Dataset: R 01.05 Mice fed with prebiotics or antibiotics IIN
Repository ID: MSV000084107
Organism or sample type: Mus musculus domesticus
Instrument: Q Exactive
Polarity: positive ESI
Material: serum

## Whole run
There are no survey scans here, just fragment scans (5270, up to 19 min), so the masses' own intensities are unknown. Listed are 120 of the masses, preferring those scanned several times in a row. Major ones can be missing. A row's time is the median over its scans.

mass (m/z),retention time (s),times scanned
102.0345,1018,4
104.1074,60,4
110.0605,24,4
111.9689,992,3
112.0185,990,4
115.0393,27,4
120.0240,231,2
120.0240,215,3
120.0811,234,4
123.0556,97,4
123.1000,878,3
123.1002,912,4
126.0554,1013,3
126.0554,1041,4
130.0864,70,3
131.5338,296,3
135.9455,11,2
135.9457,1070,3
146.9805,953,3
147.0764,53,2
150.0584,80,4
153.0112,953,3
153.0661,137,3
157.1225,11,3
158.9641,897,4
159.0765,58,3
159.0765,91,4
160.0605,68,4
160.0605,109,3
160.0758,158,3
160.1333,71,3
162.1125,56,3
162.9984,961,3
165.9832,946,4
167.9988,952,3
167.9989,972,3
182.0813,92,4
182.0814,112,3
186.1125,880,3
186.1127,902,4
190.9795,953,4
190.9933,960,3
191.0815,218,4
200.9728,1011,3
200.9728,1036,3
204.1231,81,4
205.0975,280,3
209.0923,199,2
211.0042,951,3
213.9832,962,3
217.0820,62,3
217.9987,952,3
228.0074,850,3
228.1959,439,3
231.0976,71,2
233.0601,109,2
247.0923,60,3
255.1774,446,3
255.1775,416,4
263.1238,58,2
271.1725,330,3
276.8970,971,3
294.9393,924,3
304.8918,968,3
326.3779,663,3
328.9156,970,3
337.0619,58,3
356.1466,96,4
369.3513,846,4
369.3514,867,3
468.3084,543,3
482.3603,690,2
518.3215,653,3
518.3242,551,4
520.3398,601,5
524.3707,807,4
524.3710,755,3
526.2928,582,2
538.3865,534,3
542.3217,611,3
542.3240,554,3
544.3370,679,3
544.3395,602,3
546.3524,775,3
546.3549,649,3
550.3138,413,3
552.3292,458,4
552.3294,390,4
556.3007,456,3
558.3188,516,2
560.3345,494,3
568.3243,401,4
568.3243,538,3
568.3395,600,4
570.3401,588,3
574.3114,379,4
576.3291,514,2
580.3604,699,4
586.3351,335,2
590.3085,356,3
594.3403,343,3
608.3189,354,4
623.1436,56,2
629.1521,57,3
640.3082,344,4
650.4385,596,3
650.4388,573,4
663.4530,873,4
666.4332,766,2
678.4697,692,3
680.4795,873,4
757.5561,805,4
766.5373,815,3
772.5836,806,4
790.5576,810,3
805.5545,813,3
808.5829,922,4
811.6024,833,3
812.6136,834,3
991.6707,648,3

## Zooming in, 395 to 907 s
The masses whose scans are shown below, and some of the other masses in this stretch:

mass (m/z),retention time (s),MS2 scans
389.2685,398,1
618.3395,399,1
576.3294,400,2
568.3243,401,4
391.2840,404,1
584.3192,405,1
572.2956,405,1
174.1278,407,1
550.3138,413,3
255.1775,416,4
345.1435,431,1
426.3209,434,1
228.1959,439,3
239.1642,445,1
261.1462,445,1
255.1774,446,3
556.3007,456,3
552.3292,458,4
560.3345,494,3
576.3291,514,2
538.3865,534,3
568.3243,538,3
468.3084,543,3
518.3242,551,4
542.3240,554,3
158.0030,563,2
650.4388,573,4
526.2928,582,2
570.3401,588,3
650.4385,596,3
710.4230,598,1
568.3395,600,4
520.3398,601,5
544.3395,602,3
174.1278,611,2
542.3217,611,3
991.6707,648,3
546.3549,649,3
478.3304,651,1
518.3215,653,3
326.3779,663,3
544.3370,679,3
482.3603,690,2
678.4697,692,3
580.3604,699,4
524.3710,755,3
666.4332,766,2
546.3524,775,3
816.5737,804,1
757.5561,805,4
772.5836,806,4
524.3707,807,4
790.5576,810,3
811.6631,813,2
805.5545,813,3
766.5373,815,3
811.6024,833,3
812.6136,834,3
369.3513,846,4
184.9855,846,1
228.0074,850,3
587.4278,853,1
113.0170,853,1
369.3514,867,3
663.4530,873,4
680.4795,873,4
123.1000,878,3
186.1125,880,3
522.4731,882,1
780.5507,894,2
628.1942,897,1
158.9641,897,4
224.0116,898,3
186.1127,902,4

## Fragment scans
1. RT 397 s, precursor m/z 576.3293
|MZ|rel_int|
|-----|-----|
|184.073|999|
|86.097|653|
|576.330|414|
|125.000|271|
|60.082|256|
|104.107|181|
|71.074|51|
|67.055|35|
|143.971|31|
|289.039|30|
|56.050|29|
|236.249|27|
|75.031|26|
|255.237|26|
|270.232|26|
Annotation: C28H51NO9P+; most likely C28H50NO9P as [M+H]+. No structure assigned. Class: Glycerophospholipids.
Annotated peaks:
60.082 C3H10N+
86.097 C5H12N+
104.107 C5H14NO+
125.000 C2H6O4P+
184.073 C5H15NO4P+
576.330 precursor

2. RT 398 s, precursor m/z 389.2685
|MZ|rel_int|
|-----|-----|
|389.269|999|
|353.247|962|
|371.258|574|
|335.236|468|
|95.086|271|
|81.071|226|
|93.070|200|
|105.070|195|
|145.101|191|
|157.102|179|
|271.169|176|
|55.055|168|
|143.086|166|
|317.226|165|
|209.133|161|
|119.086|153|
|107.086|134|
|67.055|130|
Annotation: The ion is C24H37O4+. Class: Steroids and steroid derivatives.
Annotated peaks:
55.055 C4H7+
67.055 C5H7+
81.071 C6H9+
93.070 C7H9+
95.086 C7H11+
105.070 C8H9+
107.086 C8H11+
119.086 C9H11+
143.086 C11H11+
145.101 C11H13+
157.102 C12H13+
209.133 C16H17+
371.258 C24H35O3+ loss of H2O
389.269 precursor

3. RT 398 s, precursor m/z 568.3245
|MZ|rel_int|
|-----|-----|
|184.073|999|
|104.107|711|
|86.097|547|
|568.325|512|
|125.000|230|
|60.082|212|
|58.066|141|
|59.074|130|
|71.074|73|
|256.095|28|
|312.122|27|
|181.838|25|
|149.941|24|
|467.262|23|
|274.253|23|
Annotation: A weak lead: PC 18:1;O2, C26H50NO10P, [M+H]+.
Annotated peaks:
58.066 C3H8N+
60.082 C3H10N+
86.097 C5H12N+
104.107 C5H14NO+
125.000 C2H6O4P+
184.073 C5H15NO4P+
568.325 precursor

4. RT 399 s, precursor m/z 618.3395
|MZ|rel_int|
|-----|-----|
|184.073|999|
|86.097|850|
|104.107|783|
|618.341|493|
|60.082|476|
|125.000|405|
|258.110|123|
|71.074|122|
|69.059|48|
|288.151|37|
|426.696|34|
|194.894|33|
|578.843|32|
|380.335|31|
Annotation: C30H53NO10P+; most likely C30H52NO10P as [M+H]+. No structure assigned. Class: Glycerophospholipids.
Annotated peaks:
60.082 C3H10N+
86.097 C5H12N+
104.107 C5H14NO+
125.000 C2H6O4P+
184.073 C5H15NO4P+
258.110 C8H21NO6P+
618.341 precursor

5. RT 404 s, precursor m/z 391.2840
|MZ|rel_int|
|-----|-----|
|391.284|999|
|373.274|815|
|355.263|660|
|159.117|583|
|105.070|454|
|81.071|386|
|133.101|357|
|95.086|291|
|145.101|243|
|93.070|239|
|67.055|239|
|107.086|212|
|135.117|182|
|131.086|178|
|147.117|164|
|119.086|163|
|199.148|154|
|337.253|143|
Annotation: The ion is C24H39O4+. Class: Steroids and steroid derivatives.
Annotated peaks:
67.055 C5H7+
81.071 C6H9+
93.070 C7H9+
95.086 C7H11+
105.070 C8H9+
107.086 C8H11+
119.086 C9H11+
131.086 C10H11+
133.101 C10H13+
135.117 C10H15+
145.101 C11H13+
147.117 C11H15+
159.117 C12H15+
199.148 C15H19+
391.284 precursor

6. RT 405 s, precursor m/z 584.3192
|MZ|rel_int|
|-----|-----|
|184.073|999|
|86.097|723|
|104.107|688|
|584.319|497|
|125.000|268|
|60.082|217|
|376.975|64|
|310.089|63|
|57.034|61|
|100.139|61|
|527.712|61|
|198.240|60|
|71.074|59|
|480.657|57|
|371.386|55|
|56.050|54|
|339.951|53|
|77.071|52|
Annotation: Small ions: 104.107 C5H14NO+, 86.097 C5H12N+, 77.071 C2H9N2O+, 60.082 C3H10N+, 57.034 C3H5O+, 56.050 C3H6N+. Commonly read as 104.107 (choline), though other structures fit. Ranked ion formulas (unconfirmed): C31H47NNaO8+, score 0.43; C26H51NO11P+, score 0.43. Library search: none.

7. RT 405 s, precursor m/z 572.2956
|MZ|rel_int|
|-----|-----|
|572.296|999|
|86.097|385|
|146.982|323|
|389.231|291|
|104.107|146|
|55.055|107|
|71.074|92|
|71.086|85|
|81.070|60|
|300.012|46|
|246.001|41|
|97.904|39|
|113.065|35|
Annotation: Tentative composition C26H48NNaO9P+.
Annotated peaks:
55.055 C4H7+
71.086 C5H11+
81.070 C6H9+
86.097 C5H12N+
104.107 C5H14NO+
146.982 C2H5NaO4P+
572.296 precursor

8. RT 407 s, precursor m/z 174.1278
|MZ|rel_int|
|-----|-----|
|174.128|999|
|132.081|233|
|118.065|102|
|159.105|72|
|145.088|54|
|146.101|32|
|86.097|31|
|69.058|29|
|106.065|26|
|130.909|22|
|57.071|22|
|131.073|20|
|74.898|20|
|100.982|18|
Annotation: [M+H]+ of C12H15N, probably 2,2,4-Trimethyl-1,2-dihydroquinoline, CC1=CC(C)(C)Nc2ccccc21.
Annotated peaks:
57.071 C4H9+
86.097 C5H12N+ loss of C7H4
106.065 C7H8N+ loss of C5H8
118.065 C8H8N+ loss of C4H8
132.081 C9H10N+ loss of C3H6
145.088 C10H11N+•
159.105 C11H13N+•
174.128 precursor
Possible structures for C12H15N [M+H]+ (probability):
2,2,4-Trimethyl-1,2-dihydroquinoline, CC1=CC(C)(C)Nc2ccccc21, p=0.79
something else, p=0.21

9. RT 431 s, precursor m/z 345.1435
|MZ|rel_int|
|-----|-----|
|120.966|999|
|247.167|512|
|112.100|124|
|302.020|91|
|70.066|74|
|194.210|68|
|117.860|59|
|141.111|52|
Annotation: Precursor loses H3PO4 to 247.167. Small ions: 70.066 C4H8N+. Formula: undetermined. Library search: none.

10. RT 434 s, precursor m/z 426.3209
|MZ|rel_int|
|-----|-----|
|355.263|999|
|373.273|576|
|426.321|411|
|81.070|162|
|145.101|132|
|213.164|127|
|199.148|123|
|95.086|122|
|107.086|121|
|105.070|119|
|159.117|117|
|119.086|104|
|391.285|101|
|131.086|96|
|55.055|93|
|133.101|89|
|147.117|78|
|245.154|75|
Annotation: Tentatively cholic acid, CC(CCC(=O)O)C1CCC2C3C(O)CC4CC(O)CCC4(C)C3CC(O)C12C (C24H40O5, [M+NH4]+).

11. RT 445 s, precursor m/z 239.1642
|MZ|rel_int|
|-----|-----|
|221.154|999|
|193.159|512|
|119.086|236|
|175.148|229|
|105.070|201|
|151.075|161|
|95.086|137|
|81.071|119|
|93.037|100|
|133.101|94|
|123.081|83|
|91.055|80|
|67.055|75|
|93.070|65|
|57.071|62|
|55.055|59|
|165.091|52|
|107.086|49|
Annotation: [M+H]+ of 3,4-Dimethyl-5-pentyl-2-furanpropanoic acid (C14H22O3); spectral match. OC(=O)CCc1oc(CCCCC)c(C)c1C. Belongs to Lipids and lipid-like molecules > Fatty Acyls.
Annotated peaks:
57.071 C4H9+ (*CCCC)
67.055 C5H7+
81.071 C6H9+
91.055 C7H7+
93.070 C7H9+
95.086 C7H11+
105.070 C8H9+
107.086 C8H11+
119.086 C9H11+
123.081 C8H11O+
133.101 C10H13+
151.075 C9H11O2+ loss of C5H12O
165.091 C10H13O2+ loss of C4H10O
175.148 C13H19+ loss of CH2O2 + H2O
193.159 C13H21O+ loss of CH2O2
221.154 C14H21O2+ loss of H2O

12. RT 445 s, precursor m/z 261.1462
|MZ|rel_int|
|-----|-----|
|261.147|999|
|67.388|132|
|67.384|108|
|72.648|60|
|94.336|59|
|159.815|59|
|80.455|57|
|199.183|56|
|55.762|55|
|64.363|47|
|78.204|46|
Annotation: Comes out with scan 11, and together they fit one molecule, C14H22O3, as [M+H]+ there and [M+Na]+ here. The ion is then C14H22NaO3+.

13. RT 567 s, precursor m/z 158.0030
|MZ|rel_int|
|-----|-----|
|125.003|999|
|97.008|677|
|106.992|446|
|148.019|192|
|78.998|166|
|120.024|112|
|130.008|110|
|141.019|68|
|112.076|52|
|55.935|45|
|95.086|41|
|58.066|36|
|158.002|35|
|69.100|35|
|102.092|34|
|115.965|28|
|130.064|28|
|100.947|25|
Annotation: Precursor loses CO to 130.008. Formula: undetermined. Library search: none.

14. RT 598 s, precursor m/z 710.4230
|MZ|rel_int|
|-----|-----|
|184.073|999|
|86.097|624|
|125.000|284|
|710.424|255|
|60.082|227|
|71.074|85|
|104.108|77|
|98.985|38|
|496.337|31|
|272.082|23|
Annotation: Tentatively CCCCCOC(=O)CCCCCCC(=O)OCC(COP(=O)([O-])OCC[N+](C)(C)C)OC(=O)CCCCCCC(=O)OCCCCC or a related isomer (C34H64NO12P, [M+H]+). Class: Glycerophospholipids.
Annotated peaks:
60.082 C3H10N+
86.097 C5H12N+
104.108 C5H14NO+
125.000 C2H6O4P+
184.073 C5H15NO4P+
710.424 precursor
Possible structures for C34H64NO12P [M+H]+ (probability):
CCCCCOC(=O)CCCCCCC(=O)OCC(COP(=O)([O-])OCC[N+](C)(C)C)OC(=O)CCCCCCC(=O)OCCCCC, p=0.26
CCCCCCCCOC(=O)CCCCCCCC(=O)OCC(COP(=O)([O-])OCC[N+](C)(C)C)OC(=O)CCCCCCCC(=O)O (in silico), p=0.03
something else, p=0.71

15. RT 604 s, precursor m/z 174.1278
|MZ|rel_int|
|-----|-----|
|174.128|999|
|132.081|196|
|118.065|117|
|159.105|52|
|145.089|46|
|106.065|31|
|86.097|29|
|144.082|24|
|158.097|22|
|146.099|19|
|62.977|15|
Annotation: [M+H]+ of C12H15N, probably 2,2,4-Trimethyl-1,2-dihydroquinoline, CC1=CC(C)(C)Nc2ccccc21. Class: Quinolines and derivatives.
Annotated peaks:
86.097 C5H12N+ loss of C7H4
106.065 C7H8N+ loss of C5H8
118.065 C8H8N+ loss of C4H8
132.081 C9H10N+ loss of C3H6
144.082 C10H10N+ loss of C2H6
145.089 C10H11N+•
158.097 C11H12N+ loss of CH4
159.105 C11H13N+•
174.128 precursor
Possible structures for C12H15N [M+H]+ (probability):
2,2,4-Trimethyl-1,2-dihydroquinoline, CC1=CC(C)(C)Nc2ccccc21, p=0.86
something else, p=0.14

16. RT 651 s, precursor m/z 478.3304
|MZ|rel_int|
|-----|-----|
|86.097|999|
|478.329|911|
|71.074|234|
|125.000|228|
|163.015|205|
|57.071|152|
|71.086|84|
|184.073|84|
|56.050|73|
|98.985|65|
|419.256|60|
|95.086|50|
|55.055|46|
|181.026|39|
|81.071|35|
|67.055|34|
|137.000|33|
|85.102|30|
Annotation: Probably LPC 16:0, C24H50NO7P, as [M+H-H2O]+.
Annotated peaks:
55.055 C4H7+
56.050 C3H6N+
57.071 C4H9+
71.086 C5H11+
86.097 C5H12N+
95.086 C7H11+
98.985 H4O4P+
125.000 C2H6O4P+
163.015 C5H8O4P+
184.073 C5H15NO4P+
419.256 C21H40O6P+ loss of C3H9N
478.329 precursor

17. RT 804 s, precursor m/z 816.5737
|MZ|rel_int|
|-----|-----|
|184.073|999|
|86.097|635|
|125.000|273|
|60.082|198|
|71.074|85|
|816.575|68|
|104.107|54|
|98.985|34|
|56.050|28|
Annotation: Tentative composition C44H83NO10P+. Class: Glycerophospholipids.
Annotated peaks:
60.082 C3H10N+
86.097 C5H12N+
104.107 C5H14NO+
125.000 C2H6O4P+
184.073 C5H15NO4P+
816.575 precursor

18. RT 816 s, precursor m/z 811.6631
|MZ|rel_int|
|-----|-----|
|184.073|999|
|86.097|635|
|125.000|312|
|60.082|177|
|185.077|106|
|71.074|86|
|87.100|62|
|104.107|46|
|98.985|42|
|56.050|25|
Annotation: Small ions: 86.097 C5H12N+, 60.082 C3H10N+. Formula: undetermined. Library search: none.

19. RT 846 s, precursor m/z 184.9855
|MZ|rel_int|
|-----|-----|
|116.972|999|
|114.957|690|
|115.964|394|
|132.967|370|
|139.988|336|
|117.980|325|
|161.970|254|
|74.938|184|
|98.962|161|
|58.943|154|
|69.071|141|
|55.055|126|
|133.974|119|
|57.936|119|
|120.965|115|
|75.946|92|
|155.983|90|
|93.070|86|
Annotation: Likely inorganic or metal-containing ion.

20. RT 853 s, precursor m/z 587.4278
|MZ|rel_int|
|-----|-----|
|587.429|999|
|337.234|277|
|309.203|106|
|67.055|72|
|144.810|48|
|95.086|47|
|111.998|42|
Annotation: Small ions: 95.086 C7H11+, 67.055 C5H7+. Formula: undetermined. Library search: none.

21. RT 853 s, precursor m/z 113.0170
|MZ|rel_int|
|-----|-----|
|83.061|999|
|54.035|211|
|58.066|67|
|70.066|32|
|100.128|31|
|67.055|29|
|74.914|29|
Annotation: Small ions: 54.035 C3H4N+. Formula: undetermined. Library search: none.

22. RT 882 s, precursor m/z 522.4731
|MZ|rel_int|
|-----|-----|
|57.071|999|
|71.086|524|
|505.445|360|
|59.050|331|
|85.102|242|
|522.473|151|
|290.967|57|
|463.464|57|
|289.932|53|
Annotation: C29H64NO6+; most likely C29H60O6 as [M+NH4]+. No structure assigned. Class: Organooxygen compounds.
Annotated peaks:
57.071 C4H9+
59.050 C3H7O+
71.086 C5H11+
85.102 C6H13+
522.473 precursor

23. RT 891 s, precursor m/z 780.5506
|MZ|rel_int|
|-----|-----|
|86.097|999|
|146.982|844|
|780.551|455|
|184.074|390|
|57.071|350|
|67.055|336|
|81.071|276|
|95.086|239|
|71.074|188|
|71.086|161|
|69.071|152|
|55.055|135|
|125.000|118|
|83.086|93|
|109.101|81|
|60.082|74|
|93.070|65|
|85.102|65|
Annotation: Probably PC 34:2, C42H80NO8P, as [M+Na]+. Another ion of the same compound would help confirm this.
Annotated peaks:
55.055 C4H7+
57.071 C4H9+
60.082 C3H10N+
67.055 C5H7+
69.071 C5H9+
71.086 C5H11+
81.071 C6H9+
83.086 C6H11+
85.102 C6H13+
86.097 C5H12N+
93.070 C7H9+
95.086 C7H11+
109.101 C8H13+
146.982 C2H5NaO4P+
780.551 precursor

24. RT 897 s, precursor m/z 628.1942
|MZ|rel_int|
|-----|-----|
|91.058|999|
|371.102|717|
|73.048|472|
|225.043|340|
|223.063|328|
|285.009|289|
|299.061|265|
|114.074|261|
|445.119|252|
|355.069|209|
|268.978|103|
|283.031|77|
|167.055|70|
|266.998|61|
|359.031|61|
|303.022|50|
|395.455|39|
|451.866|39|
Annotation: Likely siloxane background ion.

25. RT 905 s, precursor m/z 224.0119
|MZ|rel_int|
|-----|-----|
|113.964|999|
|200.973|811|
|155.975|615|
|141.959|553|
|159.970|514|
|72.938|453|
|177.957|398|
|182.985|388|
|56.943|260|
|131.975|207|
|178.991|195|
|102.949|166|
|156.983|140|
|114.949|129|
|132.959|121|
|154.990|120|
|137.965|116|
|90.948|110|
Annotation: Likely inorganic or metal-containing ion.

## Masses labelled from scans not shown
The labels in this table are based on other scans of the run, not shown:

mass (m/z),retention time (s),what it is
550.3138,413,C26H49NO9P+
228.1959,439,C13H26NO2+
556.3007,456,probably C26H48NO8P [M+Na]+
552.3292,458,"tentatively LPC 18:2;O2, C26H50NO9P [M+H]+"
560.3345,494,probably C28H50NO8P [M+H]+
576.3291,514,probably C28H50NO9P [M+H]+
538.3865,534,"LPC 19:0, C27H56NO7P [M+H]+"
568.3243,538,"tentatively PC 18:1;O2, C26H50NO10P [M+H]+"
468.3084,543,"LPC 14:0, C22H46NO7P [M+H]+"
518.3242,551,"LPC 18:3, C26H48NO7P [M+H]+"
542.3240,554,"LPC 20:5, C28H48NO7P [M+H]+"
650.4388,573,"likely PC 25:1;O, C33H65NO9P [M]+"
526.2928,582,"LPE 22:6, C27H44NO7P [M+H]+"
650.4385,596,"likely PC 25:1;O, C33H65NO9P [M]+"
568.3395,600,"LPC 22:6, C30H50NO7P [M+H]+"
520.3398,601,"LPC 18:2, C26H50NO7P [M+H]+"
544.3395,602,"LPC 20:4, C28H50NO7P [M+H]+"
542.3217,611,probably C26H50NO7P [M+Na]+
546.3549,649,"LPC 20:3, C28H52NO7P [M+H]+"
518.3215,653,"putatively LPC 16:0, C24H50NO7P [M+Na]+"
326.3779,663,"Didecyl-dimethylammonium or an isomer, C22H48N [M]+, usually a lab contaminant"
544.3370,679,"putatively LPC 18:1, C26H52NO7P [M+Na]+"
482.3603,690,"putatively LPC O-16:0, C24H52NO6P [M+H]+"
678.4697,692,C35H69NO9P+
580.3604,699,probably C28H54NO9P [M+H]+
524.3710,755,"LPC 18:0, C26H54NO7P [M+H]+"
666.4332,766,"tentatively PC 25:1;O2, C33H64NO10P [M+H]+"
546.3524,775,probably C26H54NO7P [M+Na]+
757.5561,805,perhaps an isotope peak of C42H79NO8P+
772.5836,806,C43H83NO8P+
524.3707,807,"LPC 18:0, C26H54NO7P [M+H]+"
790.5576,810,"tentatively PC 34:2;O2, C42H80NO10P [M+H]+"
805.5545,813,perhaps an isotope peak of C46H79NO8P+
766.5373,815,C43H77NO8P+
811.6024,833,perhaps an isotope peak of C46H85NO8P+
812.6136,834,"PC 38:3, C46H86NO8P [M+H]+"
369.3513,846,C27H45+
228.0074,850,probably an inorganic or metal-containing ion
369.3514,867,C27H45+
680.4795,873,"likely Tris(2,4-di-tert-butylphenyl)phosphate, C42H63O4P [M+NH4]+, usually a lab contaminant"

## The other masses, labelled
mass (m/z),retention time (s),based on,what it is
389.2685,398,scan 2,C24H37O4+
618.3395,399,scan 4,probably C30H52NO10P [M+H]+
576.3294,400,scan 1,probably C28H50NO9P [M+H]+
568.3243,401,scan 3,"tentatively PC 18:1;O2, C26H50NO10P [M+H]+"
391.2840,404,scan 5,C24H39O4+
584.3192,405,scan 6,unlabelled
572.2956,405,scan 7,tentatively C26H48NNaO9P+
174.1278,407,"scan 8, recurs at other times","likely 2,2,4-Trimethyl-1,2-dihydroquinoline, C12H15N [M+H]+, usually a lab contaminant (perhaps background, or a peak's tail)"
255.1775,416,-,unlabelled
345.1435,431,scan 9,unlabelled
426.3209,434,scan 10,"tentatively cholic acid, C24H40O5 [M+NH4]+"
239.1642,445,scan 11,"putatively 3,4-Dimethyl-5-pentyl-2-furanpropanoic acid, C14H22O3 [M+H]+"
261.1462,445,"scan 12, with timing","probably [M+Na]+ of the molecule that gives 239.1642 (putatively 3,4-Dimethyl-5-pentyl-2-furanpropanoic acid)"
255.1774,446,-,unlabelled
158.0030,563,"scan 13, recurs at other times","unlabelled (perhaps background, or a peak's tail)"
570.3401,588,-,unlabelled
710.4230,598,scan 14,"tentatively CCCCCOC(=O)CCCCCCC(=O)OCC(COP(=O)([O-])OCC[N+](C)(C)C)OC(=O)CCCCCCC(=O)OCCCCC or an isomer, C34H64NO12P [M+H]+"
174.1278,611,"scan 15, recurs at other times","likely 2,2,4-Trimethyl-1,2-dihydroquinoline, C12H15N [M+H]+, usually a lab contaminant (perhaps background, or a peak's tail)"
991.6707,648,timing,probably [2M+H]+ of the molecule that gives 478.3304 (likely LPC 16:0)
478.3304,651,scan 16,"likely LPC 16:0, C24H50NO7P [M+H-H2O]+"
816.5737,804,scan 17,tentatively C44H83NO10P+
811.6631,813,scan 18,unlabelled
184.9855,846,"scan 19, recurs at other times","probably an inorganic or metal-containing ion (perhaps background, or a peak's tail)"
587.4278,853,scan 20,unlabelled
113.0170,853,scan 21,unlabelled
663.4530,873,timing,"probably [M+H]+ of the molecule that gives 680.4795 (likely Tris(2,4-di-tert-butylphenyl)phosphate), usually a lab contaminant"
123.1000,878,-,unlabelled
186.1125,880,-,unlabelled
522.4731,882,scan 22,probably C29H60O6 [M+NH4]+
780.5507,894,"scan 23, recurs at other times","likely PC 34:2, C42H80NO8P [M+Na]+ (perhaps background, or a peak's tail)"
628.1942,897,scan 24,probably a siloxane background ion
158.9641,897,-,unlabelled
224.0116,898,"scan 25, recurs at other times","probably an inorganic or metal-containing ion (perhaps background, or a peak's tail)"
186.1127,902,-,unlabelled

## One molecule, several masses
- At 445 s, 2 masses probably come from one molecule, putatively 3,4-Dimethyl-5-pentyl-2-furanpropanoic acid (C14H22O3): 239.1642 [M+H]+ and 261.1462 [M+Na]+.
- At 651 s, 2 masses probably come from one molecule, likely LPC 16:0 (C24H50NO7P): 478.3304 [M+H-H2O]+ and 991.6707 [2M+H]+.
- At 873 s, 2 masses probably come from one molecule, likely Tris(2,4-di-tert-butylphenyl)phosphate (C42H63O4P), usually a lab contaminant: 680.4795 [M+NH4]+ and 663.4530 [M+H]+.